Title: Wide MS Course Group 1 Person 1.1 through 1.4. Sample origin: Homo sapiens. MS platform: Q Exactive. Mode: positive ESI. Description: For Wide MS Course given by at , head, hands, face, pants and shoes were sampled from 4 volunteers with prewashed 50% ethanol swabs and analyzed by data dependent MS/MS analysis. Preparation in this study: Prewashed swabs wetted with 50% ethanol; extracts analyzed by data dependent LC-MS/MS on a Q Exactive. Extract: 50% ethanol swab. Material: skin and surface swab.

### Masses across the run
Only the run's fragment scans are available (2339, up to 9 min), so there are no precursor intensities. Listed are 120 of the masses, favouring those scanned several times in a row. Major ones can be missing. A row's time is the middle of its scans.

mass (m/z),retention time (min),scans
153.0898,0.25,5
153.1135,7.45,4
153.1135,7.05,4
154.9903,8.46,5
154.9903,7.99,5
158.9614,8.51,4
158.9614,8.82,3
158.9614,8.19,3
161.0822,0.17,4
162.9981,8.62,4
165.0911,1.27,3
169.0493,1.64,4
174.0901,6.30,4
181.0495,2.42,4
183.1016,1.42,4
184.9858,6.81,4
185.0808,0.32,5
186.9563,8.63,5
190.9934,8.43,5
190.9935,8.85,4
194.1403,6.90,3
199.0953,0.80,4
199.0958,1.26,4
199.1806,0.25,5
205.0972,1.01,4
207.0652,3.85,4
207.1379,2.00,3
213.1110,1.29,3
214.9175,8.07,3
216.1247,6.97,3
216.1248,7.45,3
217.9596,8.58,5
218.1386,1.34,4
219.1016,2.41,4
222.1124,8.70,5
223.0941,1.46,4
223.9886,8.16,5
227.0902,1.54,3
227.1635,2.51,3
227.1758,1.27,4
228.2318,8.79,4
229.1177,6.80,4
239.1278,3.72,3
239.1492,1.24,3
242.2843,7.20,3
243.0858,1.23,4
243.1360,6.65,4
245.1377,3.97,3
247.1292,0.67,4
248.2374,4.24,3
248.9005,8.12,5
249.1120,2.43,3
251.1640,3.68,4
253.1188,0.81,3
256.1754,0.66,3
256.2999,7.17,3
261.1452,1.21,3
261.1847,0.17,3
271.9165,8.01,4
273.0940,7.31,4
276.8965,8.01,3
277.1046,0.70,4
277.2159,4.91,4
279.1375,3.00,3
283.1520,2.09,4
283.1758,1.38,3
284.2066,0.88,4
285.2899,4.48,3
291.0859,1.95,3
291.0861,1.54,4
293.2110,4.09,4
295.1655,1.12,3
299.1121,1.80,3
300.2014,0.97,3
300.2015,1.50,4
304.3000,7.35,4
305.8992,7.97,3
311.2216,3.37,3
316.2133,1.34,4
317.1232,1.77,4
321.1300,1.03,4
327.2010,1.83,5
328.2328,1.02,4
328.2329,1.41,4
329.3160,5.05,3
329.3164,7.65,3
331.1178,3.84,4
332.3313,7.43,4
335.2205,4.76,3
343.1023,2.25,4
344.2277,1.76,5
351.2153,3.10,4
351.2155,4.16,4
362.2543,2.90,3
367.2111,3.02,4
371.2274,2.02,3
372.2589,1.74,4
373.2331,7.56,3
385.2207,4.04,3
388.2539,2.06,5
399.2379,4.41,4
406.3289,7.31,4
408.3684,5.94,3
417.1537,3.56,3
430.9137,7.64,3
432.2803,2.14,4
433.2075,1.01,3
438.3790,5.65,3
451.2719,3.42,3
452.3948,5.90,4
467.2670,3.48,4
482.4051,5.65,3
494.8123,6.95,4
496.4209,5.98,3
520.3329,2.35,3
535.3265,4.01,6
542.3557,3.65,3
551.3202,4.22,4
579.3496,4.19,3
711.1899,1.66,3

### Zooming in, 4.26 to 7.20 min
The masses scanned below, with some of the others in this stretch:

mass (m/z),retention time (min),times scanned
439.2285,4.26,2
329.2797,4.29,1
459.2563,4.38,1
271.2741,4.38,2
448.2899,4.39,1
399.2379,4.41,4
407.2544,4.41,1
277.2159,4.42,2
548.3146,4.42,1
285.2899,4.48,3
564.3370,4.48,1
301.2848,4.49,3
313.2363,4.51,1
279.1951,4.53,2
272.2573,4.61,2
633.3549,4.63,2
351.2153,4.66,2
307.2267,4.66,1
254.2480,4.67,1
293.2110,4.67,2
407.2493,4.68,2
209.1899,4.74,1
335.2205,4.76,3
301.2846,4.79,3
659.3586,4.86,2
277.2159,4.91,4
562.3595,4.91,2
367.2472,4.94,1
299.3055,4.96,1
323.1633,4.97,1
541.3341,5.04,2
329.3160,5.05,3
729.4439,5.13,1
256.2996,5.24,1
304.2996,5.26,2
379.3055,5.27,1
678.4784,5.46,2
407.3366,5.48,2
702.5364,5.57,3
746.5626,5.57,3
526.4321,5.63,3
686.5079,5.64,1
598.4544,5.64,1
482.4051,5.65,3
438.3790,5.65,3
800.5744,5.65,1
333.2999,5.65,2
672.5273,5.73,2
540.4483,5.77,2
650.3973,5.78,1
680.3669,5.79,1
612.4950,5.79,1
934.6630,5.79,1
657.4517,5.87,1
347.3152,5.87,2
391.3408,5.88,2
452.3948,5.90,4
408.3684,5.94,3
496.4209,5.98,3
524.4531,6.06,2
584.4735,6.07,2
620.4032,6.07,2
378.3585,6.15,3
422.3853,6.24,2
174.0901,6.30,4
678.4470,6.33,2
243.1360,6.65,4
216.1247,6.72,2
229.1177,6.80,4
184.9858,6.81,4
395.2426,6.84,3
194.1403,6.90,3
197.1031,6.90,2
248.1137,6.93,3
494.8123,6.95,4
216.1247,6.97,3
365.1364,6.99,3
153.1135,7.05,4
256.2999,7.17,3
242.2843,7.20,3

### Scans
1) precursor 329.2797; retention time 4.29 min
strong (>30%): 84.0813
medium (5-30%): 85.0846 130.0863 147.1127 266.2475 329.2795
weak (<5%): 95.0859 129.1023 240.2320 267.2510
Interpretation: Putatively Lauroyl Lysine (C18H36N2O3, [M+H]+): CCCCCCCCCCCC(=O)NCCCCC(N)C(=O)O Could also be Lys-C12:0.
Annotated peaks:
  329.2795 precursor
  266.2475 C17H32NO+
  147.1127 C6H15N2O2+
  130.0863 C6H12NO2+
  129.1023 C6H13N2O+
  84.0813 C5H10N+

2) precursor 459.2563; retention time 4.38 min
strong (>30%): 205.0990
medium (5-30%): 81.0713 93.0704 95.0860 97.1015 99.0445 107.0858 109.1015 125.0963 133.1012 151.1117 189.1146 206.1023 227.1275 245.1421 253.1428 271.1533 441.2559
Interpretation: Ion formula C23H39O9+; adduct and structure open. Estimated probability 0.96.
Annotated peaks:
  271.1533 C14H23O5+
  253.1428 C14H21O4+
  227.1275 C12H19O4+
  151.1117 C10H15O+
  133.1012 C10H13+
  125.0963 C8H13O+
  109.1015 C8H13+
  107.0858 C8H11+
  99.0445 C5H7O2+
  97.1015 C7H13+
  95.0860 C7H11+
  93.0704 C7H9+

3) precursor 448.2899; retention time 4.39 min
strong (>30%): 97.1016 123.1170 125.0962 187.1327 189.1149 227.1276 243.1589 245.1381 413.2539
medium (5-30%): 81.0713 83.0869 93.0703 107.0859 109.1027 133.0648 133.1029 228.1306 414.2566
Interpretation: Ion formula C22H42NO8+; adduct and structure open. Estimated probability 0.99.
Annotated peaks:
  413.2539 C22H37O7+
  245.1381 C12H21O5+
  243.1589 C13H23O4+
  227.1276 C12H19O4+
  189.1149 C12H15NO+•
  187.1327 C10H19O3+
  133.0648 C9H9O+
  125.0962 C8H13O+
  123.1170 C9H15+
  107.0859 C8H11+
  97.1016 C7H13+
  93.0703 C7H9+

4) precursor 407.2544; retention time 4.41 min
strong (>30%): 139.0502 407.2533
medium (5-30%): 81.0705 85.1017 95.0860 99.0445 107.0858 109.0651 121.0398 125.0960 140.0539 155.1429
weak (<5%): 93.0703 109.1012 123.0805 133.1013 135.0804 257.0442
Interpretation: Level 4: C22H34N2O5 | [M+H]+.
Annotated peaks:
  407.2533 precursor
  155.1429 C10H19O+
  139.0502 C6H7N2O2+
  133.1013 C10H13+
  125.0960 C8H13O+
  121.0398 C6H5N2O+
  109.1012 C8H13+
  109.0651 C7H9O+
  107.0858 C8H11+
  99.0445 C5H7O2+
  95.0860 C7H11+
  93.0703 C7H9+
  85.1017 C6H13+
  81.0705 C6H9+

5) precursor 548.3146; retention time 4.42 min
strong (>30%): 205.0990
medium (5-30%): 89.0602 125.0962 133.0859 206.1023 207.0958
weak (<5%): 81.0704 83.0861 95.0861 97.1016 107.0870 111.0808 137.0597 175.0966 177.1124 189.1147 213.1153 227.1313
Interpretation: Ion formula probably C27H47O11+. The selected precursor is its M+1 isotope peak.

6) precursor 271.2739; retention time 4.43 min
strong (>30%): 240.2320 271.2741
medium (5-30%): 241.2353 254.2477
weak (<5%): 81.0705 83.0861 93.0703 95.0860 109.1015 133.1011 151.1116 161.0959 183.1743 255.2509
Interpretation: Ion C16H35N2O+, likely [M+H]+ of C16H34N2O; structure open. Estimated probability 0.99.
Ranked candidates for C16H34N2O [M+H]+:
  N-[3-(methylamino)propyl]dodecanamide, CCCCCCCCCCCC(=O)NCCCNC, p=0.25
  something else, p=0.75
Annotated peaks:
  271.2741 precursor
  254.2477 C16H32NO+
  240.2320 C15H30NO+
  95.0860 C7H11+

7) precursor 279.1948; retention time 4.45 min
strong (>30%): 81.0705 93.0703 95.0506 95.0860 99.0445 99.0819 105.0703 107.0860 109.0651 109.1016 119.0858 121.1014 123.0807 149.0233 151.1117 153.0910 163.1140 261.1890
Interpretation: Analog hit: FA 18:3;O2 | [M+H-H2O]+ | delta -14.0157 | -CH2. Ion formula C17H27O3+. Treat the relationship as a lead only.
Annotated peaks:
  151.1117 C10H15O+
  123.0807 C8H11O+
  121.1014 C9H13+
  119.0858 C9H11+
  109.1016 C8H13+
  109.0651 C7H9O+
  107.0860 C8H11+
  105.0703 C8H9+
  95.0860 C7H11+
  93.0703 C7H9+
  81.0705 C6H9+

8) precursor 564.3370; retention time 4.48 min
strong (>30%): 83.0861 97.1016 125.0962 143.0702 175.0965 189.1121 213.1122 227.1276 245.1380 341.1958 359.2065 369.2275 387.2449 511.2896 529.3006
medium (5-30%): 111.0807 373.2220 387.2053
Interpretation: Ion formula C27H50NO11+; adduct and structure open. Estimated probability 1.00.
Annotated peaks:
  529.3006 C27H45O10+
  511.2896 C27H43O9+
  373.2220 C19H33O7+
  369.2275 C20H33O6+
  359.2065 C18H31O7+
  341.1958 C18H29O6+
  245.1380 C12H21O5+
  227.1276 C12H19O4+
  213.1122 C11H17O4+
  189.1121 C9H17O4+
  175.0965 C8H15O4+
  143.0702 C7H11O3+
  125.0962 C8H13O+
  111.0807 C7H11O+
  97.1016 C7H13+
  83.0861 C6H11+

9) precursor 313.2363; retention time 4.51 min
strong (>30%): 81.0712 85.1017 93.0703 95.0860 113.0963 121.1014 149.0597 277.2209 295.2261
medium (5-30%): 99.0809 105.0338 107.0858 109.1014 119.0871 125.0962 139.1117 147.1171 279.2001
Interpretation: Ion formula C18H33O4+; adduct and structure open. Estimated probability 1.00.
Annotated peaks:
  295.2261 C18H31O3+
  149.0597 C9H9O2+
  147.1171 C11H15+
  139.1117 C9H15O+
  125.0962 C8H13O+
  121.1014 C9H13+
  113.0963 C7H13O+
  109.1014 C8H13+
  107.0858 C8H11+
  105.0338 C7H5O+
  99.0809 C6H11O+
  95.0860 C7H11+
  93.0703 C7H9+
  85.1017 C6H13+

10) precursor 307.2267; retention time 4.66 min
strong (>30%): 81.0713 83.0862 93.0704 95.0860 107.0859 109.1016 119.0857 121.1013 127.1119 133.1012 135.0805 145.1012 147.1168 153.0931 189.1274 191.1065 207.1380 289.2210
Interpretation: Ion C19H31O3+, likely [M+H]+ of C19H30O3; structure open. Estimated probability 0.80.
Annotated peaks:
  207.1380 C13H19O2+
  191.1065 C12H15O2+
  189.1274 C13H17O+
  147.1168 C11H15+
  145.1012 C11H13+
  135.0805 C9H11O+
  133.1012 C10H13+
  127.1119 C8H15O+
  121.1013 C9H13+
  119.0857 C9H11+
  109.1016 C8H13+
  107.0859 C8H11+
  95.0860 C7H11+
  93.0704 C7H9+
  83.0862 C6H11+

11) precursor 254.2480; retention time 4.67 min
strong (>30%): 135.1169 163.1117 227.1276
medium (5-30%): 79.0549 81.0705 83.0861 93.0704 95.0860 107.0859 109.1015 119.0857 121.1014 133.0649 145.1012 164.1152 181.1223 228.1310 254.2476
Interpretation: Ion formula C16H32NO+; adduct and structure open. A better scan would help confirm this. Much of the strong signal is not assigned to this ion.

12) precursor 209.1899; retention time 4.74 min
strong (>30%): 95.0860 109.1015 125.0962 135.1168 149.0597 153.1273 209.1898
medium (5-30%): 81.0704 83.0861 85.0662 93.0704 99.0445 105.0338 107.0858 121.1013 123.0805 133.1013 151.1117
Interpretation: Ion formula C14H25O+; adduct and structure open. Estimated probability 1.00.
Annotated peaks:
  209.1898 precursor
  153.1273 C10H17O+
  151.1117 C10H15O+
  135.1168 C10H15+
  125.0962 C8H13O+
  123.0805 C8H11O+
  121.1013 C9H13+
  109.1015 C8H13+
  107.0858 C8H11+
  95.0860 C7H11+
  93.0704 C7H9+
  83.0861 C6H11+
  81.0704 C6H9+

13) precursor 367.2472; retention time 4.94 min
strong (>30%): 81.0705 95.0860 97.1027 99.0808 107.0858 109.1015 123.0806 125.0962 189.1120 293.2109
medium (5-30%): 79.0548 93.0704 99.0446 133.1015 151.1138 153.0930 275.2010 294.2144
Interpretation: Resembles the [M+H-H2O]+ spectrum of FA 18:2;O3 (m/z 311.2217); the precursor differs by +C3H4O. Ion formula C21H35O5+. The formula is firmer than the structure.
Annotated peaks:
  293.2109 C18H29O3+
  275.2010 C18H27O2+
  133.1015 C10H13+
  125.0962 C8H13O+
  123.0806 C8H11O+
  109.1015 C8H13+
  107.0858 C8H11+
  95.0860 C7H11+
  93.0704 C7H9+
  81.0705 C6H9+
  79.0548 C6H7+

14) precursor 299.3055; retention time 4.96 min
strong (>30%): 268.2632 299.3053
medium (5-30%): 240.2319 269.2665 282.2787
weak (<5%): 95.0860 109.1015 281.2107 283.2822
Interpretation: Ion C18H39N2O+, likely [M+H]+ of C18H38N2O; structure open. Estimated probability 0.97.
Ranked candidates for C18H38N2O [M+H]+:
  N-[3-(methylamino)propyl]tetradecanamide, CCCCCCCCCCCCCC(=O)NCCCNC, p=0.50
  something else, p=0.50
Annotated peaks:
  299.3053 precursor
  282.2787 C18H36NO+
  268.2632 C17H34NO+
  240.2319 C15H30NO+

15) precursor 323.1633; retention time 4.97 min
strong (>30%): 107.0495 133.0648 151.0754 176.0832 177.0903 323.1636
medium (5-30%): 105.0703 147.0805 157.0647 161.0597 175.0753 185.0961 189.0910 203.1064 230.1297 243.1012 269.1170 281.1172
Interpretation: Precursor ion composition C21H23O3+; no structure assigned.
Annotated peaks:
  323.1636 precursor
  281.1172 C18H17O3+
  269.1170 C17H17O3+
  243.1012 C15H15O3+
  230.1297 C15H18O2+•
  203.1064 C13H15O2+
  189.0910 C12H13O2+
  185.0961 C13H13O+
  177.0903 C11H13O2+
  176.0832 C11H12O2+•
  175.0753 C11H11O2+
  161.0597 C10H9O2+
  157.0647 C11H9O+
  151.0754 C9H11O2+
  147.0805 C10H11O+
  133.0648 C9H9O+
  107.0495 C7H7O+
  105.0703 C8H9+

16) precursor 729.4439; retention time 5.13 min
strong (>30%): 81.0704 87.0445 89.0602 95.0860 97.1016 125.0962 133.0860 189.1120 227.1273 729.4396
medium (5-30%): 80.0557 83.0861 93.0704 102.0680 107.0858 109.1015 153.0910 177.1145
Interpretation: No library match. No confident formula. Small ions: 133.0860 C6H13O3+, 125.0962 C8H13O+, 109.1015 C8H13+, 107.0858 C8H11+, 97.1016 C7H13+, 95.0860 C7H11+, 93.0704 C7H9+, 89.0602 C4H9O2+, 87.0445 C4H7O2+, 83.0861 C6H11+, 81.0704 C6H9+. Possible markers: 133.0860 (polyethylene glycol unit), 89.0602 (polyethylene glycol unit).

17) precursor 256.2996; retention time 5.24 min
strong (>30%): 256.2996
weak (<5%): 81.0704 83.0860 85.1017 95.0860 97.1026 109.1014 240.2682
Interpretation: Ion formula C17H38N+; adduct and structure open.

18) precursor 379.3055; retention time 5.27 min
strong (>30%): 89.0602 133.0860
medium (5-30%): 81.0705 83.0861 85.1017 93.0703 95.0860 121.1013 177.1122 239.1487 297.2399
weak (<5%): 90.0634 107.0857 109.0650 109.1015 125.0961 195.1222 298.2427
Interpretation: Tentatively 2-[2-[2-[2-(2-decoxyethoxy)ethoxy]ethoxy]ethoxy]ethanol, CCCCCCCCCCOCCOCCOCCOCCOCCO or a related isomer (C20H42O6, [M+H]+). Estimated probability 0.61. Likely class: Organooxygen compounds.
Annotated peaks:
  239.1487 C10H23O6+
  177.1122 C8H17O4+
  133.0860 C6H13O3+
  125.0961 C8H13O+
  121.1013 C9H13+
  109.1015 C8H13+
  107.0857 C8H11+
  95.0860 C7H11+
  93.0703 C7H9+
  89.0602 C4H9O2+
  85.1017 C6H13+
  83.0861 C6H11+
  81.0705 C6H9+

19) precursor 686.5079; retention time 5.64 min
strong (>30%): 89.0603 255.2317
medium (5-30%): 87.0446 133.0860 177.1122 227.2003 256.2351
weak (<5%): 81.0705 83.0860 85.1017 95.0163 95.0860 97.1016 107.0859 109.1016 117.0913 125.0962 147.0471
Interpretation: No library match. No confident formula. Small ions: 133.0860 C6H13O3+, 89.0603 C4H9O2+, 87.0446 C4H7O2+. Possible markers: 133.0860 (polyethylene glycol unit), 89.0603 (polyethylene glycol unit).

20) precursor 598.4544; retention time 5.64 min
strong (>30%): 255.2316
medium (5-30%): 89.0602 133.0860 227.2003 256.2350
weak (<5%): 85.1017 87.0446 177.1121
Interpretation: Tentatively CCCCCCCCCCCCCC(=O)OCCOCCOCCOCCOCCOCCOCCOCCO or a related isomer (C30H60O10, [M+NH4]+). Estimated probability 0.66.
Annotated peaks:
  255.2316 C16H31O2+
  227.2003 C14H27O2+
  177.1121 C8H17O4+
  133.0860 C6H13O3+
  89.0602 C4H9O2+

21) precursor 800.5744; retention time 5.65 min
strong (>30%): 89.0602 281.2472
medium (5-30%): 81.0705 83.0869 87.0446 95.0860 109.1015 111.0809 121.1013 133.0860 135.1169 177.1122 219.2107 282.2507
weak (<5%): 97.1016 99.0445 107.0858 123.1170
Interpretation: Ion C40H82NO14+, likely [M+NH4]+ of C40H78O14; structure open. Estimated probability 0.86. Likely class: Fatty Acyls.
Ranked candidates for C40H78O14 [M+NH4]+:
  CCCCCCC=CCCCCCCCC(=O)OCCOCCOCCOCCOCCOCCOCCOCCOCCOCCOCCOCCO (in silico), p=0.13
  CCCCCCC(O)CC=CCCCCCCCC(=O)OCCOCCOCCOCCOCCOCCOCCOCCOCCOCCOCCO (in silico), p=0.04
  something else, p=0.83
Annotated peaks:
  281.2472 C18H33O2+
  219.2107 C16H27+
  177.1122 C8H17O4+
  135.1169 C10H15+
  133.0860 C6H13O3+
  123.1170 C9H15+
  121.1013 C9H13+
  111.0809 C7H11O+
  109.1015 C8H13+
  107.0858 C8H11+
  99.0445 C5H7O2+
  97.1016 C7H13+
  95.0860 C7H11+
  89.0602 C4H9O2+
  87.0446 C4H7O2+
  81.0705 C6H9+

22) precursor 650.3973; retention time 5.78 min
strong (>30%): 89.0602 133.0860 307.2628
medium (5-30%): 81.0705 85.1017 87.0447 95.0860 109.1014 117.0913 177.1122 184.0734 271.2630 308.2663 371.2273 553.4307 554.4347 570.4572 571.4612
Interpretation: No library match. No confident formula. Small ions: 133.0860 C6H13O3+, 117.0913 C6H13O2+, 109.1014 C8H13+, 95.0860 C7H11+, 89.0602 C4H9O2+, 87.0447 C4H7O2+, 85.1017 C6H13+, 81.0705 C6H9+. Possible markers: 133.0860 (polyethylene glycol unit), 89.0602 (polyethylene glycol unit).

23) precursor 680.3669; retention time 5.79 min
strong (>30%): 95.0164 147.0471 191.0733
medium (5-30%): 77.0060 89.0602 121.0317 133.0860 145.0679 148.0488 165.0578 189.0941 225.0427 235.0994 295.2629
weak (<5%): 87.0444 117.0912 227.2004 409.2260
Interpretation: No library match. Tentative formulas, best first: C32H58NO12S+ 0.58. Assuming C32H58NO12S+: assigned ions: 409.2260 C19H37O7S+, 295.2629 C19H35O2+, 227.2004 C14H27O2+, 225.0427 C7H13O6S+, 191.0733 C8H15O3S+, 189.0941 C9H17O2S+, 165.0578 C6H13O3S+, 147.0471 C6H11O2S+, 145.0679 C7H13OS+, 133.0860 C6H13O3+, 121.0317 C4H9O2S+, 117.0912 C6H13O2+, 95.0164 C2H7O2S+, 89.0602 C4H9O2+, 77.0060 C2H5OS+.

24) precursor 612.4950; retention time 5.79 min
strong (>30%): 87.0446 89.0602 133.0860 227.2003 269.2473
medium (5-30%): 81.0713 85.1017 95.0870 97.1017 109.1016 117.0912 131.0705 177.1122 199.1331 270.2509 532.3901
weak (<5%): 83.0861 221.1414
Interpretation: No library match. No confident formula. Small ions: 133.0860 C6H13O3+, 131.0705 C6H11O3+, 117.0912 C6H13O2+, 109.1016 C8H13+, 97.1017 C7H13+, 89.0602 C4H9O2+, 87.0446 C4H7O2+, 85.1017 C6H13+. Possible markers: 133.0860 (polyethylene glycol unit), 89.0602 (polyethylene glycol unit).

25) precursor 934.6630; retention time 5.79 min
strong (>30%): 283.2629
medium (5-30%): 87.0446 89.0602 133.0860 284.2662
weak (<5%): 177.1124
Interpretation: [M+NH4]+ of C46H92O17; probably CCCCCCCCCCCCCCCC(=O)OCCOCCOCCOCCOCCOCCOCCOCCOCCOCCOCCOCCOCCOCCOCCO or a near isomer. Estimated probability 0.71.
Annotated peaks:
  283.2629 C18H35O2+
  177.1124 C8H17O4+
  133.0860 C6H13O3+
  89.0602 C4H9O2+
  87.0446 C4H7O2+

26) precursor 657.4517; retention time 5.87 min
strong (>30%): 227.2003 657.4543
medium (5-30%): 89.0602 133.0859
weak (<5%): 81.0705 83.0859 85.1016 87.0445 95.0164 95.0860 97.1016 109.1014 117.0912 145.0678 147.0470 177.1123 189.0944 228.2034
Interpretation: Tentatively CCCCCCCCC=CCCCCCCCC(=O)OCCOCCOCCOCCOCCOCCOCCOCCO or a related isomer (C34H66O10, [M+Na]+). Another ion of the same compound would help confirm this. Estimated probability 0.51.
Annotated peaks:
  657.4543 precursor
  227.2003 C14H27O2+
  117.0912 C6H13O2+
  109.1014 C8H13+
  97.1016 C7H13+
  95.0860 C7H11+
  87.0445 C4H7O2+
  85.1016 C6H13+
  83.0859 C6H11+
  81.0705 C6H9+

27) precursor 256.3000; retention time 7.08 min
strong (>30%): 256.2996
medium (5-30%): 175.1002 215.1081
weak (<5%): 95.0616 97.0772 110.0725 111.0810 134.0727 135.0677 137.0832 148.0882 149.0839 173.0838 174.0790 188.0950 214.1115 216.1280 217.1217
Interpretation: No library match. No confident formula.

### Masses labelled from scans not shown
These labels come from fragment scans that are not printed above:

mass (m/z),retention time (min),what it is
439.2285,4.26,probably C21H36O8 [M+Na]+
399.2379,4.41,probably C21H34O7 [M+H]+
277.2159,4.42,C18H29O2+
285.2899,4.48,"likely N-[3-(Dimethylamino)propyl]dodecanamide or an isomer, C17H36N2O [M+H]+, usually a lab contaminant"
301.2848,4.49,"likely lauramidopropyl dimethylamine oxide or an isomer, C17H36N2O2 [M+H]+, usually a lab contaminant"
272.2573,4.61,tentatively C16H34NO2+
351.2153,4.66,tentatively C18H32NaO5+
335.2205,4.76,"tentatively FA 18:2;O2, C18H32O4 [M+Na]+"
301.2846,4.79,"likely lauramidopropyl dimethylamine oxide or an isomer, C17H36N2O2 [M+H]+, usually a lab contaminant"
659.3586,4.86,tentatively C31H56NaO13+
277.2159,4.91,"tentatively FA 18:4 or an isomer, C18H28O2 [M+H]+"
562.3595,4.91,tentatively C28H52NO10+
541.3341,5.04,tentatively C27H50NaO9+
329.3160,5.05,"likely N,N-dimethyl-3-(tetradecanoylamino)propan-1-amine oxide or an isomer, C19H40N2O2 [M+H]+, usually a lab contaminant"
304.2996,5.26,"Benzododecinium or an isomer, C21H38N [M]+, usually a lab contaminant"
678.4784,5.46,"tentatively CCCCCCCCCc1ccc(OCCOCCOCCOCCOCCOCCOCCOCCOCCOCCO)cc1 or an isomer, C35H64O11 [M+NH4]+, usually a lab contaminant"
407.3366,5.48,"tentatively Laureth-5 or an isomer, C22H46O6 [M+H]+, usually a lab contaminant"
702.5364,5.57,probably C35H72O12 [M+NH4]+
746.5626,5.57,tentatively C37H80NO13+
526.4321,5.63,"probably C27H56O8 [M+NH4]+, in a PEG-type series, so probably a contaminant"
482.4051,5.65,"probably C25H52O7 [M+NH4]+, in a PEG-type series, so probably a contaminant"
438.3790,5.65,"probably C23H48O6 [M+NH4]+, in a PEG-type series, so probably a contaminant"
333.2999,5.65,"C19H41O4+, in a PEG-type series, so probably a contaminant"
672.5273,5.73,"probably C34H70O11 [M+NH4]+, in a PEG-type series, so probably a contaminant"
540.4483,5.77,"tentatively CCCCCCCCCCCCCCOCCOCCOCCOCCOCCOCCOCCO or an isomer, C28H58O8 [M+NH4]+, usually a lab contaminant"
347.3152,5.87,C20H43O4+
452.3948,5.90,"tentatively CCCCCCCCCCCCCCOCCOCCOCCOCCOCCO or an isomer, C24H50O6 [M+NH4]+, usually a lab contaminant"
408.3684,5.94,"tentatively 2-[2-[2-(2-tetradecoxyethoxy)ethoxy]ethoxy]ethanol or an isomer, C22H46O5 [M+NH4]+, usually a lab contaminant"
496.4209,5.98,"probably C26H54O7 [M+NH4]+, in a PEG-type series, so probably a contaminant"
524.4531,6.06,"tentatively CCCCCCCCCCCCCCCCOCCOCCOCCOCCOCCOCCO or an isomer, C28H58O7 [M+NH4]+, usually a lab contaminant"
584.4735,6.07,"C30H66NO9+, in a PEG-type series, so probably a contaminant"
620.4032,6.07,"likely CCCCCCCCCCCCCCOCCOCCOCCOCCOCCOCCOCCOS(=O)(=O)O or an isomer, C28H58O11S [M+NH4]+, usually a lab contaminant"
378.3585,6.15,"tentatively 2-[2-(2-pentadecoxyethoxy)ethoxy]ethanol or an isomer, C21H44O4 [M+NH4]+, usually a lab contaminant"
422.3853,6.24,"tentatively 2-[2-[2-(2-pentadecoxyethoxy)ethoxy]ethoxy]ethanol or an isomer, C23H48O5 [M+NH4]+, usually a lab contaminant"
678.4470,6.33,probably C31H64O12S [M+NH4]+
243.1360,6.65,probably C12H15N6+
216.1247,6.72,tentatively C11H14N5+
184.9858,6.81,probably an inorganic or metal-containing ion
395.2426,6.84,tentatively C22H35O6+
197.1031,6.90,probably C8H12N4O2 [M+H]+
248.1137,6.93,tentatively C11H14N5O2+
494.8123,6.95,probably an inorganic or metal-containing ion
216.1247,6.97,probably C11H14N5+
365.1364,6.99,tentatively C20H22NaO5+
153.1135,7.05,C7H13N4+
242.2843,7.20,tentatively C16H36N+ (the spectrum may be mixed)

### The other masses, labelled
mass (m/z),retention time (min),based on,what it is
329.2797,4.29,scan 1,"putatively Lauroyl Lysine or an isomer, C18H36N2O3 [M+H]+"
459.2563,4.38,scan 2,C23H39O9+
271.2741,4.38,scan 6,probably C16H34N2O [M+H]+
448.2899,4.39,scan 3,C22H42NO8+
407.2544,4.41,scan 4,probably C22H34N2O5 [M+H]+
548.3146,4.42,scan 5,perhaps an isotope peak of C27H47O11+
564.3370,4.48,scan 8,C27H50NO11+
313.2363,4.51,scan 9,C18H33O4+
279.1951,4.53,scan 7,C17H27O3+
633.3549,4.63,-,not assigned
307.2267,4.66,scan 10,probably C19H30O3 [M+H]+
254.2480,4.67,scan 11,probably C16H32NO+ (the spectrum may be mixed)
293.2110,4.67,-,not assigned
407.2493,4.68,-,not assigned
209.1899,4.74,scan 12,C14H25O+
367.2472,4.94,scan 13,C21H35O5+
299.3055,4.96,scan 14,probably C18H38N2O [M+H]+
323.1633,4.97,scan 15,C21H23O3+
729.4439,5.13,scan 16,not assigned
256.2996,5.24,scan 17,probably C17H38N+
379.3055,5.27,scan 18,"tentatively 2-[2-[2-[2-(2-decoxyethoxy)ethoxy]ethoxy]ethoxy]ethanol or an isomer, C20H42O6 [M+H]+, usually a lab contaminant"
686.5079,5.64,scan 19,not assigned
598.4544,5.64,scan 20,"tentatively CCCCCCCCCCCCCC(=O)OCCOCCOCCOCCOCCOCCOCCOCCO or an isomer, C30H60O10 [M+NH4]+, usually a lab contaminant"
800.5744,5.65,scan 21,probably C40H78O14 [M+NH4]+
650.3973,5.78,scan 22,not assigned
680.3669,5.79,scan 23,not assigned
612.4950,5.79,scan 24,not assigned
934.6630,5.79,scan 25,"likely CCCCCCCCCCCCCCCC(=O)OCCOCCOCCOCCOCCOCCOCCOCCOCCOCCOCCOCCOCCOCCOCCO or an isomer, C46H92O17 [M+NH4]+, usually a lab contaminant"
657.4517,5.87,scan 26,"tentatively CCCCCCCCC=CCCCCCCCC(=O)OCCOCCOCCOCCOCCOCCOCCOCCO or an isomer, C34H66O10 [M+Na]+, usually a lab contaminant"
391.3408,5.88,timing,"probably [M+H]+ of the molecule that gives 408.3684 (C22H46O5), usually a lab contaminant"
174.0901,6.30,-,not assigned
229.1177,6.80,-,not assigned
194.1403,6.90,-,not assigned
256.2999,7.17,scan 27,not assigned

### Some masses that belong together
- At 5.94 min, 2 masses probably come from one molecule, tentatively 2-[2-[2-(2-tetradecoxyethoxy)ethoxy]ethoxy]ethanol or an isomer (C22H46O5), usually a lab contaminant: 408.3684 [M+NH4]+ and 391.3408 [M+H]+.